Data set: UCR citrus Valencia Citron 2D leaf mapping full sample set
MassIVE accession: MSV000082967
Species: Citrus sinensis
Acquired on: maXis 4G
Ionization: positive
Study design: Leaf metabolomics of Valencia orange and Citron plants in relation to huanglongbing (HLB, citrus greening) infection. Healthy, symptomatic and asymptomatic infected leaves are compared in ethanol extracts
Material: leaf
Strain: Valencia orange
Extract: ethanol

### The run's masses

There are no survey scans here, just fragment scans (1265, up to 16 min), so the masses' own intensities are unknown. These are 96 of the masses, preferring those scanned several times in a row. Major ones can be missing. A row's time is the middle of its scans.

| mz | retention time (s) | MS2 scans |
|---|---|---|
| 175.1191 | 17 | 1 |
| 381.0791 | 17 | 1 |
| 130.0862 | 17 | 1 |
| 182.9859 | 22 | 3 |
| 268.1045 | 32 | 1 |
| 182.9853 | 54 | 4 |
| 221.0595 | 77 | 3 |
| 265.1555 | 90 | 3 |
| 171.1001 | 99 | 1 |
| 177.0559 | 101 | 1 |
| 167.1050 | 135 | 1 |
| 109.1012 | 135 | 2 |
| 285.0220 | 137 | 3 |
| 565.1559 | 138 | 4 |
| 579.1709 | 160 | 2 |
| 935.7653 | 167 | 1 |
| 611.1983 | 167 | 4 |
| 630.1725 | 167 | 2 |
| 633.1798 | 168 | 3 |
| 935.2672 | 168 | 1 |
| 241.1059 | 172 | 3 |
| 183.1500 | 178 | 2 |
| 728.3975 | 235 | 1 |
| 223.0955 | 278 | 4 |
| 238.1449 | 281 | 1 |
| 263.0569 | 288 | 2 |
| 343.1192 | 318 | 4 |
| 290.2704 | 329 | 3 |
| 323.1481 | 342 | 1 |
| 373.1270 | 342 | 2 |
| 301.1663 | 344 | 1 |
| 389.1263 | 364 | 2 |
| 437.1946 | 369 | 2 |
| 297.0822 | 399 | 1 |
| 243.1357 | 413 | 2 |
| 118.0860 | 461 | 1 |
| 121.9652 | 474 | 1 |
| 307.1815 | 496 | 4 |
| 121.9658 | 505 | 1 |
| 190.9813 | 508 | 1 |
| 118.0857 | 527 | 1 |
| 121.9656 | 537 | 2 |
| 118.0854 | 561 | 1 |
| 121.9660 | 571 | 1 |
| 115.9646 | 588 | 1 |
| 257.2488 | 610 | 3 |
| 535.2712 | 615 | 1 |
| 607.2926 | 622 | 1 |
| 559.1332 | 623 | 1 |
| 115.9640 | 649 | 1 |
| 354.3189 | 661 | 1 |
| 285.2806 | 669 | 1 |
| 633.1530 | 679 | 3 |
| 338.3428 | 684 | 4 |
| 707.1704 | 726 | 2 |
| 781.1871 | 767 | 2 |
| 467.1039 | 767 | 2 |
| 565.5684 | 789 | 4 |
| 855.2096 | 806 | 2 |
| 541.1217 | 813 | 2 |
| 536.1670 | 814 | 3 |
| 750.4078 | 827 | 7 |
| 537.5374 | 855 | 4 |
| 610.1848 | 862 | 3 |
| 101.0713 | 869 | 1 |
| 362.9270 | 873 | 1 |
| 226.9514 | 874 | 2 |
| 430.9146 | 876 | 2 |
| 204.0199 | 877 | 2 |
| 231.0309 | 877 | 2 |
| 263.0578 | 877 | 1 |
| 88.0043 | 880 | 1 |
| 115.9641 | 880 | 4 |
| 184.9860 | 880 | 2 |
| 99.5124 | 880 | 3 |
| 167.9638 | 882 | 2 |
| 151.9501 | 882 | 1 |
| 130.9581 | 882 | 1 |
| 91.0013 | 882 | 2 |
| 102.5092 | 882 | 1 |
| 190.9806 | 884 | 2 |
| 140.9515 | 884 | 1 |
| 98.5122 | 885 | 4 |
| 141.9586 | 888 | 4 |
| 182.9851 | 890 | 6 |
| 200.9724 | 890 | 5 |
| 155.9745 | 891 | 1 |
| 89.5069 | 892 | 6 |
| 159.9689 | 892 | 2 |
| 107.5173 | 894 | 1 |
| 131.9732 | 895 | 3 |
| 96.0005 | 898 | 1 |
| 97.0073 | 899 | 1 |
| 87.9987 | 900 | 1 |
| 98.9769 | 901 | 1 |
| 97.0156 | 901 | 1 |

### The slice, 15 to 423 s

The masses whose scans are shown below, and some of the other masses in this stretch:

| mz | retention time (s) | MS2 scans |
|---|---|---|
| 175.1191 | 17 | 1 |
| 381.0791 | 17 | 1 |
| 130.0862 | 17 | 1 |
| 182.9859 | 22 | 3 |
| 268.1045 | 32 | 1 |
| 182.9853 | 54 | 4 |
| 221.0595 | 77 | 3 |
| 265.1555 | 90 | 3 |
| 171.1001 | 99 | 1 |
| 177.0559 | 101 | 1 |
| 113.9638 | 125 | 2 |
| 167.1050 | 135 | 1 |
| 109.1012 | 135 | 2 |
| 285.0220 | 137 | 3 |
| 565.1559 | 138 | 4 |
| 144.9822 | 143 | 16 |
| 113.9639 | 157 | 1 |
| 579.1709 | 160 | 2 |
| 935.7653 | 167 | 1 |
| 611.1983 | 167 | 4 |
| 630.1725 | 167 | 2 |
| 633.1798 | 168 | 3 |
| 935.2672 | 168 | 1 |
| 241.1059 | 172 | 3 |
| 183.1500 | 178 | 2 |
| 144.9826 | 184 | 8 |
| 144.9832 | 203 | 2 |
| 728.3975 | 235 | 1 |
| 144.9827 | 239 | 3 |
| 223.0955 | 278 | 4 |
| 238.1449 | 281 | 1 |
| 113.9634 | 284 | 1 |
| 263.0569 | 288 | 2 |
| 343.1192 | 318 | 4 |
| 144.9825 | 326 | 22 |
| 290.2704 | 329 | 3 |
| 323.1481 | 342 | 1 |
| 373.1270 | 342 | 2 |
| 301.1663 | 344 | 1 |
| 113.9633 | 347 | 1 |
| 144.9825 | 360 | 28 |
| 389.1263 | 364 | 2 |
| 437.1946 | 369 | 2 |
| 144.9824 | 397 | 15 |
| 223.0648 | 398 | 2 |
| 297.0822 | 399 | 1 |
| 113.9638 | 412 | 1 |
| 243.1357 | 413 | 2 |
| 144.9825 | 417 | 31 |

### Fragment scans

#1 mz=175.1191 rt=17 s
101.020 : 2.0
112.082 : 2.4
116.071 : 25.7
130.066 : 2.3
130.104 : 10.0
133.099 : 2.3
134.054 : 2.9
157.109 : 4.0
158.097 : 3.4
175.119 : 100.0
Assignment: [M+H]+ of C6H14N4O2; a weak lead is Arginine, NC(N)=NCCCC(N)C(=O)O or something close to it. Confidence 0.56. Class: Carboxylic acids and derivatives.
Ranked candidates for C6H14N4O2 [M+H]+:
34% Arginine, NC(N)=NCCCC(N)C(=O)O
6% 3-amino-5-(diaminomethylideneamino)pentanoic acid, N=C(N)NCCC(N)CC(=O)O
4% methyl 2-amino-4-(diaminomethylideneamino)butanoate, COC(=O)C(N)CCN=C(N)N (in silico)
56% other
Assigned peaks:
175.119 C6H15N4O2+ precursor
157.109 C6H13N4O+ (loss of H2O)
116.071 C5H10NO2+ (loss of CH5N3)

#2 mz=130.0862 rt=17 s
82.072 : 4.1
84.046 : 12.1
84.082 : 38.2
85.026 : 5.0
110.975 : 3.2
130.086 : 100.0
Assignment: Ion C6H12NO2+, likely [M+H]+ of C6H11NO2; structure open. A better scan would help confirm this. Confidence 0.85.
Ranked candidates for C6H11NO2 [M+H]+:
9% Pipecolic acid, O=C(O)C1CCCCN1
4% N-Methyl-L-proline, CN1CCCC1C(=O)O
87% other
Assigned peaks:
130.086 C6H12NO2+ precursor
84.082 C5H10N+ (loss of CH2O2)

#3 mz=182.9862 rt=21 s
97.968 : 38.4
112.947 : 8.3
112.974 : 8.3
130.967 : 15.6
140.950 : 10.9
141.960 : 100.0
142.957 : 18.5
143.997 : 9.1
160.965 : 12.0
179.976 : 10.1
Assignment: Likely inorganic or metal-containing ion. Confidence 0.80.

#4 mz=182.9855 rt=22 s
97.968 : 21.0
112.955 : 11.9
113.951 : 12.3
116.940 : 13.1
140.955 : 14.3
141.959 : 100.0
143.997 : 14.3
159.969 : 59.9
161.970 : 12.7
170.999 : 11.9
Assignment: Likely inorganic or metal-containing ion. A better scan would help confirm this. Confidence 0.78.

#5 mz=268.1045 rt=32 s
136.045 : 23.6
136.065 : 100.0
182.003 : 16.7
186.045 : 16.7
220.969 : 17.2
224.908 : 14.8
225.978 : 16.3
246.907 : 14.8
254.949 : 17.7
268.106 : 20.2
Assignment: The ion is C10H14N5O4+. A better scan would help confirm this. Much of the strong signal is not assigned to this ion.

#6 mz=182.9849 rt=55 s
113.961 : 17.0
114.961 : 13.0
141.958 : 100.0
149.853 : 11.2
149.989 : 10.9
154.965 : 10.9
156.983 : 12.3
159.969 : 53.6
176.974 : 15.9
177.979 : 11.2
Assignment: Likely inorganic or metal-containing ion. A better scan would help confirm this. Confidence 0.78.

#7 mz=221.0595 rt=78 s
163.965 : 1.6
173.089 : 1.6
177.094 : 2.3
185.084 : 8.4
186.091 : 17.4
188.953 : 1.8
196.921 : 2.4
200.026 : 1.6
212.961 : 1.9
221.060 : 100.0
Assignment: Ion C10H10ClN4+, likely [M+H]+ of C10H9ClN4; structure open. A better scan would help confirm this. Confidence 0.91.

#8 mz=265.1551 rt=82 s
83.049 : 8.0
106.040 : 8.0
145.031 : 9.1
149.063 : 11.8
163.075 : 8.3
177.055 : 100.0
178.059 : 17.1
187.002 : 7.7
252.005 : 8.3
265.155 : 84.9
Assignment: [M+H]+ of C14H20N2O3; a weak lead is Feruloylputrescine, COc1cc(C=CC(=O)NCCCCN)ccc1O or something close to it. Confidence 0.56.
Ranked candidates for C14H20N2O3 [M+H]+:
45% Feruloylputrescine, COc1cc(C=CC(=O)NCCCCN)ccc1O
6% COc1ccc(C=CC(=O)NCCCCN)cc1O
49% other
Assigned peaks:
265.155 C14H21N2O3+ precursor
177.055 C10H9O3+ (loss of C4H12N2)
163.075 C10H11O2+
83.049 C5H7O+

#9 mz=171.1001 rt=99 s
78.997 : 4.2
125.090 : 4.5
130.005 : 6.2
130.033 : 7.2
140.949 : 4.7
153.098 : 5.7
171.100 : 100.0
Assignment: Ion formula probably C9H15O3+. A better scan would help confirm this.

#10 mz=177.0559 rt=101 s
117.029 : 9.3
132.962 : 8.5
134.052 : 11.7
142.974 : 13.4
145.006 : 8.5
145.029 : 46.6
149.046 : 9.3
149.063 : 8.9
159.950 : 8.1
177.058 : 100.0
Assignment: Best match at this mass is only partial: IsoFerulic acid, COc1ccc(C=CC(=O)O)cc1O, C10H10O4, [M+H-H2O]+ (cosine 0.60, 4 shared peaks). Tentative formulas, best first: C10H9O3+, score 0.36. Neutral losses: CH4O to 145.029.

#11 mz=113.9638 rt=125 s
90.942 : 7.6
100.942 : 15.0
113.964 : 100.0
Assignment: Probably not a sample metabolite as such: iron adduct ion, FeC2H4NO+. A better scan would help confirm this. Confidence 0.94.

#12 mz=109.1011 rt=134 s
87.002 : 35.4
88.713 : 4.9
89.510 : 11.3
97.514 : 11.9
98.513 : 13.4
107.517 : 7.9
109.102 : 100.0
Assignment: Ion formula probably C8H13+. A better scan would help confirm this.

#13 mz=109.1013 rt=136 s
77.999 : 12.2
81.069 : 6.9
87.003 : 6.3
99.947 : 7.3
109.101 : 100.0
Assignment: Ion formula probably C8H13+.

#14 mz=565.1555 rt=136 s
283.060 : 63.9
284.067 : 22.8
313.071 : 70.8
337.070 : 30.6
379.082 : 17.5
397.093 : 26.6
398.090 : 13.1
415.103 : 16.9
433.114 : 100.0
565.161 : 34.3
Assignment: Ion C26H29O14+, likely [M+H]+ of C26H28O14; structure open. Confidence 0.94.
Ranked candidates for C26H28O14 [M+H]+:
10% Isovitexin 2''-O-arabinoside, O=c1cc(-c2ccc(O)cc2)oc2cc(O)c(C3OC(CO)C(O)C(O)C3OC3OCC(O)C(O)C3O)c(O)c12
6% O=c1cc(-c2ccc(O)cc2)oc2c(C3OC(CO)C(O)C(O)C3OC3OCC(O)C(O)C3O)c(O)cc(O)c12
4% O=c1cc(-c2ccc(O)cc2)oc2c(C3OC(CO)C(O)C(O)C3OC3OC(CO)C(O)C3O)c(O)cc(O)c12
80% other
Assigned peaks:
433.114 C21H21O10+
337.070 C19H13O6+
313.071 C17H13O6+
283.060 C16H11O5+

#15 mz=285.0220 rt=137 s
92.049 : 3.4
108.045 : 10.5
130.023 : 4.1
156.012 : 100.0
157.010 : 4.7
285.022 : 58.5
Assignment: [M+H]+ of C10H9ClN4O2S, probably Sulfachloropyridazine, Nc1ccc(S(=O)(=O)Nc2ccc(Cl)nn2)cc1. Confidence 0.87. Class: Benzene and substituted derivatives.
Ranked candidates for C10H9ClN4O2S [M+H]+:
87% Sulfachloropyridazine, Nc1ccc(S(=O)(=O)Nc2ccc(Cl)nn2)cc1
4% Sulfaclozine, Nc1ccc(S(=O)(=O)Nc2cncc(Cl)n2)cc1
9% other
Assigned peaks:
285.022 C10H10ClN4O2S+ precursor
156.012 C6H6NO2S+ (piece *S(=O)(=O)c1ccc(N)cc1)
108.045 C6H6NO+

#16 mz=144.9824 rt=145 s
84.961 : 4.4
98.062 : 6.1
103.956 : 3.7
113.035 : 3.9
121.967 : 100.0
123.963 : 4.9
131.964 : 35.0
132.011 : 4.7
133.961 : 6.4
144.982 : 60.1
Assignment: Likely inorganic or metal-containing ion. Confidence 0.80.

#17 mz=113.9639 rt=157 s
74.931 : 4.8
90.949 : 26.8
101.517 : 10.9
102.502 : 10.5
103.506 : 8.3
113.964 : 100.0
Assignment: Probably not a sample metabolite as such: iron adduct ion, FeC2H4NO+. A better scan would help confirm this. Confidence 0.93.

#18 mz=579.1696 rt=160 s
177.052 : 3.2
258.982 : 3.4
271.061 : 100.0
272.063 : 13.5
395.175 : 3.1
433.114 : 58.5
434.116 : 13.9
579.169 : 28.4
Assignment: [M+H]+ of C27H30O14; a weak lead is Isorhoifolin, CC1OC(OCC2OC(Oc3cc(O)c4c(=O)cc(-c5ccc(O)cc5)oc4c3)C(O)C(O)C2O)C(O)C(O)C1O or something close to it. Confidence 0.66.
Assigned peaks:
579.169 C27H31O14+ precursor
433.114 C21H21O10+
271.061 C15H11O5+

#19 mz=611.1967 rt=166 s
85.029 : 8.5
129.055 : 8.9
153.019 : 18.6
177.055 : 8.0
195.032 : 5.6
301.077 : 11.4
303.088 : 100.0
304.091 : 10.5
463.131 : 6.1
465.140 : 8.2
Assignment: The ion is C28H35O15+. A better scan would help confirm this.

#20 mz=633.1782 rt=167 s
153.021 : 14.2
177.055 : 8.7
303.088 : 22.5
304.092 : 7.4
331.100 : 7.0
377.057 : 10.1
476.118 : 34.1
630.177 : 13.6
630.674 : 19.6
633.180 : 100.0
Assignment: [M+Na]+ of C28H34O15; probably COc1cc(C2CC(=O)c3c(O)cc(OC4OC(CO)C(O)C(O)C4OC4OC(C)C(O)C(O)C4O)cc3O2)ccc1O or a near isomer. Confidence 0.78.
Assigned peaks:
633.180 C28H34NaO15+ precursor
377.057 C10H17O15+
303.088 C16H15O6+
177.055 C10H9O3+

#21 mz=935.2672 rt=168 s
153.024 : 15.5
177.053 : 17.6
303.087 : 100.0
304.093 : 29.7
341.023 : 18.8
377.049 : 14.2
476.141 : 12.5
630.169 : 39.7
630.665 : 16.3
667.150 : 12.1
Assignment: Ion formula probably C39H51O26+. Confidence 0.82.
Assigned peaks:
377.049 C17H13O10+
303.087 C16H15O6+
177.053 C10H9O3+

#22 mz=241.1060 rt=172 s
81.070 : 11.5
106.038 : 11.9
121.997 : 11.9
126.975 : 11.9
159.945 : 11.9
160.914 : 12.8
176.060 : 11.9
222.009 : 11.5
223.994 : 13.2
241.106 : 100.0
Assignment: Ion formula probably C10H18NaO5+. Another ion of the same compound would help confirm this.

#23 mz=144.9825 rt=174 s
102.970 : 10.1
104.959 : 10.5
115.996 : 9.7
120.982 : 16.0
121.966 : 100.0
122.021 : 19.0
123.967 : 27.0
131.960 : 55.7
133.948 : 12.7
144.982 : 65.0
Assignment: Likely inorganic or metal-containing ion. Confidence 0.80.

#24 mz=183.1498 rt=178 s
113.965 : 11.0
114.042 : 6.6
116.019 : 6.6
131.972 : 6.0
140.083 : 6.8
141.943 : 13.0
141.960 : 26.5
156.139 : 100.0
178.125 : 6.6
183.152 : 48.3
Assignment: Ion C10H19N2O+, likely [M+H]+ of C10H18N2O; structure open. A better scan would help confirm this. Confidence 0.89.
Assigned peaks:
156.139 C9H18NO+ (loss of HCN)

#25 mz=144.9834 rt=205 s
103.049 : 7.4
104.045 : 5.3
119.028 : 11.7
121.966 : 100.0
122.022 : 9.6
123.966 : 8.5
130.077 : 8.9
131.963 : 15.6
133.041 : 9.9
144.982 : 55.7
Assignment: Ion formula probably C5H2N2NaS+. A better scan would help confirm this. Much of the strong signal is not assigned to this ion.

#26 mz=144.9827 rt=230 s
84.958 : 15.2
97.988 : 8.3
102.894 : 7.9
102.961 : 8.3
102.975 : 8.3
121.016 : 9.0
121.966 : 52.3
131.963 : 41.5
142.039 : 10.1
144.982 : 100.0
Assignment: Likely inorganic or metal-containing ion. Confidence 0.80.

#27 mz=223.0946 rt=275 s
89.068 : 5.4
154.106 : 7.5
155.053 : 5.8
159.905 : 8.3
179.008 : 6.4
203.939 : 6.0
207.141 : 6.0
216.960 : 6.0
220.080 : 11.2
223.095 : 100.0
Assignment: Ion formula probably C10H16NaO4+. Another ion of the same compound would help confirm this.

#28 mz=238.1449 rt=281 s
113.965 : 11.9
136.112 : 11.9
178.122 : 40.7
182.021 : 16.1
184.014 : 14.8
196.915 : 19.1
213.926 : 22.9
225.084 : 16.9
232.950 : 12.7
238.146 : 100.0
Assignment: Neutral losses: C2H4O2 to 178.122.

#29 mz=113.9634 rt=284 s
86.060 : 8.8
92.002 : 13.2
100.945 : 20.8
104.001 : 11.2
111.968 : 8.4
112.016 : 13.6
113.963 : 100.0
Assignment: Probably not a sample metabolite as such: iron adduct ion, FeC2H4NO+. A better scan would help confirm this. Confidence 0.89.

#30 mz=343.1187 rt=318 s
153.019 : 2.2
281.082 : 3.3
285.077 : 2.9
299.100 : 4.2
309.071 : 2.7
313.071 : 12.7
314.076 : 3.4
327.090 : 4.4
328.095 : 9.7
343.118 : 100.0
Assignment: Ion C19H19O6+, likely [M+H]+ of C19H18O6; structure open.

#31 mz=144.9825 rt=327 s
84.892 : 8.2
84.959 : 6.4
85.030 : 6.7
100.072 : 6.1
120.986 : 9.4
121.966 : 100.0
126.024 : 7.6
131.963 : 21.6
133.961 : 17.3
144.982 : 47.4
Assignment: Ion formula probably C5H2N2NaS+. A better scan would help confirm this. Much of the strong signal is not assigned to this ion.

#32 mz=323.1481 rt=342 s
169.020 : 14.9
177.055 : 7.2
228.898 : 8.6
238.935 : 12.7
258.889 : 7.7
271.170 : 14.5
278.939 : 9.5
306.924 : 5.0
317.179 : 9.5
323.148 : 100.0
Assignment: The ion is C15H24NaO6+. Another ion of the same compound would help confirm this.

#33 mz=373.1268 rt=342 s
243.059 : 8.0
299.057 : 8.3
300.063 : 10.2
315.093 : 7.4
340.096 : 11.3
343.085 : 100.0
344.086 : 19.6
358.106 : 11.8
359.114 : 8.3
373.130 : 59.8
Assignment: Ion C20H21O7+, likely [M+H]+ of C20H20O7; structure open. Much of the strong signal is not assigned to this ion.

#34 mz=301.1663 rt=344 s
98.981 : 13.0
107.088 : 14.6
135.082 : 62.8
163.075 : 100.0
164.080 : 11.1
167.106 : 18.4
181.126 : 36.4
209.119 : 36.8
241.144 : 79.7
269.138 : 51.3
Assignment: Ion C15H25O6+, likely [M+H]+ of C15H24O6; structure open. A better scan would help confirm this. Confidence 0.88.
Assigned peaks:
269.138 C14H21O5+ (loss of CH4O)
241.144 C13H21O4+ (loss of C2H4O2)
167.106 C10H15O2+
163.075 C10H11O2+

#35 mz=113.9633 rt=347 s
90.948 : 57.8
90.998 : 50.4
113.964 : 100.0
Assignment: Likely inorganic or metal-containing ion. A better scan would help confirm this. Confidence 0.66.

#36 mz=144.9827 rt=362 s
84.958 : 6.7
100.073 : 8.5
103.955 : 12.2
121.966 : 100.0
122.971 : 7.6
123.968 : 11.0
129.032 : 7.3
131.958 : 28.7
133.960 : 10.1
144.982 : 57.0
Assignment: Ion formula probably C5H2N2NaS+. A better scan would help confirm this. Much of the strong signal is not assigned to this ion.

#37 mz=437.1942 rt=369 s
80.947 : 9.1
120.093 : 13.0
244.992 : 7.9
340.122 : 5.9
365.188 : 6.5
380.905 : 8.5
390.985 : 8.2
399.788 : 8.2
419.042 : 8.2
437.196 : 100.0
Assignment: Ion formula probably C24H30NaO6+. Another ion of the same compound would help confirm this.

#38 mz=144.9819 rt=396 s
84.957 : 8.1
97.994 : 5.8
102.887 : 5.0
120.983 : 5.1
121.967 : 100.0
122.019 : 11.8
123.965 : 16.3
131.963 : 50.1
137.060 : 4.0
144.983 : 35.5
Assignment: Likely inorganic or metal-containing ion. Confidence 0.80.

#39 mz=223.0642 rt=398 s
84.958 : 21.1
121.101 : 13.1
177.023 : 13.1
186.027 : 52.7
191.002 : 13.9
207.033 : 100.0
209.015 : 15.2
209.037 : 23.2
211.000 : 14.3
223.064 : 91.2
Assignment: Likely siloxane background ion. A better scan would help confirm this. Confidence 0.93.

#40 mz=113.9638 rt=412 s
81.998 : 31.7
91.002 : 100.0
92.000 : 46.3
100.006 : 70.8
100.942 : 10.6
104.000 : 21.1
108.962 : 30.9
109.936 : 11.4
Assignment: Likely inorganic or metal-containing ion. A better scan would help confirm this. Confidence 0.76.

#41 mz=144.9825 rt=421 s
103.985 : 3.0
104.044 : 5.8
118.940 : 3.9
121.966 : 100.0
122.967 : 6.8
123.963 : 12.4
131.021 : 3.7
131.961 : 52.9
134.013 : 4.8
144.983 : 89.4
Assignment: Likely inorganic or metal-containing ion. Confidence 0.80.

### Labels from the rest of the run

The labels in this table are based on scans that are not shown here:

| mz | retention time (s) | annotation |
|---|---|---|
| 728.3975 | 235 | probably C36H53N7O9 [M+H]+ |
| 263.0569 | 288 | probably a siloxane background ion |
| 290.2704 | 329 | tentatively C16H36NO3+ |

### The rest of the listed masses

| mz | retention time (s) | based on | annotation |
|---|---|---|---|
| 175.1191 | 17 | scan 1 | tentatively Arginine or an isomer, C6H14N4O2 [M+H]+ |
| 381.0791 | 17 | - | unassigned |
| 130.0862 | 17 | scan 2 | probably C6H11NO2 [M+H]+ |
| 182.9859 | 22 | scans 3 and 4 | probably an inorganic or metal-containing ion |
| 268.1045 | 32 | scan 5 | probably C10H14N5O4+ (the spectrum may be mixed) |
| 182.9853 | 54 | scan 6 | probably an inorganic or metal-containing ion |
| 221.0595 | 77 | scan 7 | probably C10H9ClN4 [M+H]+ |
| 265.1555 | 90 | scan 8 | tentatively Feruloylputrescine or an isomer, C14H20N2O3 [M+H]+ |
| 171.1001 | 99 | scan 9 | tentatively C9H15O3+ |
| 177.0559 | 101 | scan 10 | unassigned |
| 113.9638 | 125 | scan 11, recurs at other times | probably an iron adduct ion (perhaps background, or a peak's tail) |
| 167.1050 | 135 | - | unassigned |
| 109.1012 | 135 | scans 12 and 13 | tentatively C8H13+ |
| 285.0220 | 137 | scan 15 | likely Sulfachloropyridazine, C10H9ClN4O2S [M+H]+, often an added standard |
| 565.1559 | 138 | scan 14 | probably C26H28O14 [M+H]+ |
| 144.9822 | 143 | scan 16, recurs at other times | probably an inorganic or metal-containing ion (perhaps background, or a peak's tail) |
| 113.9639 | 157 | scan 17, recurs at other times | probably an iron adduct ion (perhaps background, or a peak's tail) |
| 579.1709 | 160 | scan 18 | tentatively Isorhoifolin or an isomer, C27H30O14 [M+H]+ |
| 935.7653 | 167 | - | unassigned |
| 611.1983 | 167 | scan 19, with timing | probably [M+H]+ of the molecule that gives 633.1798 (C28H34O15) |
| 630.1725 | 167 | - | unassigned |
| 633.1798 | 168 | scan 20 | likely COc1cc(C2CC(=O)c3c(O)cc(OC4OC(CO)C(O)C(O)C4OC4OC(C)C(O)C(O)C4O)cc3O2)ccc1O or an isomer, C28H34O15 [M+Na]+ |
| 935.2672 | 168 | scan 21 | tentatively C39H51O26+ |
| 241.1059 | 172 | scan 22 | tentatively C10H18NaO5+ |
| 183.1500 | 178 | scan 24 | probably C10H18N2O [M+H]+ |
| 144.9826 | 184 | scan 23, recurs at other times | probably an inorganic or metal-containing ion (perhaps background, or a peak's tail) |
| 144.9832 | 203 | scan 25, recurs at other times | tentatively C5H2N2NaS+ (the spectrum may be mixed) (perhaps background, or a peak's tail) |
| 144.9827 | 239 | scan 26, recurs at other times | probably an inorganic or metal-containing ion (perhaps background, or a peak's tail) |
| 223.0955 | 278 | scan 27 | tentatively C10H16NaO4+ |
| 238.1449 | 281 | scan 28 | unassigned |
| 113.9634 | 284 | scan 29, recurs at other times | probably an iron adduct ion (perhaps background, or a peak's tail) |
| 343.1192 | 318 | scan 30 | probably C19H18O6 [M+H]+ |
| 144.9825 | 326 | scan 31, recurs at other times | tentatively C5H2N2NaS+ (the spectrum may be mixed) (perhaps background, or a peak's tail) |
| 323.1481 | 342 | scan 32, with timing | probably [M+Na]+ of the molecule that gives 301.1663 (C15H24O6) |
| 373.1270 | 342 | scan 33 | probably C20H20O7 [M+H]+ (the spectrum may be mixed) |
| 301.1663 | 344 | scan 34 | probably C15H24O6 [M+H]+ |
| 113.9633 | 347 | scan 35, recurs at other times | probably an inorganic or metal-containing ion (perhaps background, or a peak's tail) |
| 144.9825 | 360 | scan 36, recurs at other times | tentatively C5H2N2NaS+ (the spectrum may be mixed) (perhaps background, or a peak's tail) |
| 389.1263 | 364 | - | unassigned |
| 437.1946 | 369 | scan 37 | tentatively C24H30NaO6+ |
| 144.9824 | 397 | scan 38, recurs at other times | probably an inorganic or metal-containing ion (perhaps background, or a peak's tail) |
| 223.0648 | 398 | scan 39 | probably a siloxane background ion |
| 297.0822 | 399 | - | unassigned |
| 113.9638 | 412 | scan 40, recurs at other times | probably an inorganic or metal-containing ion (perhaps background, or a peak's tail) |
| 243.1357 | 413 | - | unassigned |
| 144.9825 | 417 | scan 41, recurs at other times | probably an inorganic or metal-containing ion (perhaps background, or a peak's tail) |

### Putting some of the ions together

- At 168 s, 2 masses probably come from one molecule, likely COc1cc(C2CC(=O)c3c(O)cc(OC4OC(CO)C(O)C(O)C4OC4OC(C)C(O)C(O)C4O)cc3O2)ccc1O or an isomer (C28H34O15): 633.1798 [M+Na]+ and 611.1983 [M+H]+.
- At 344 s, 2 masses probably come from one molecule, C15H24O6: 301.1663 [M+H]+ and 323.1481 [M+Na]+.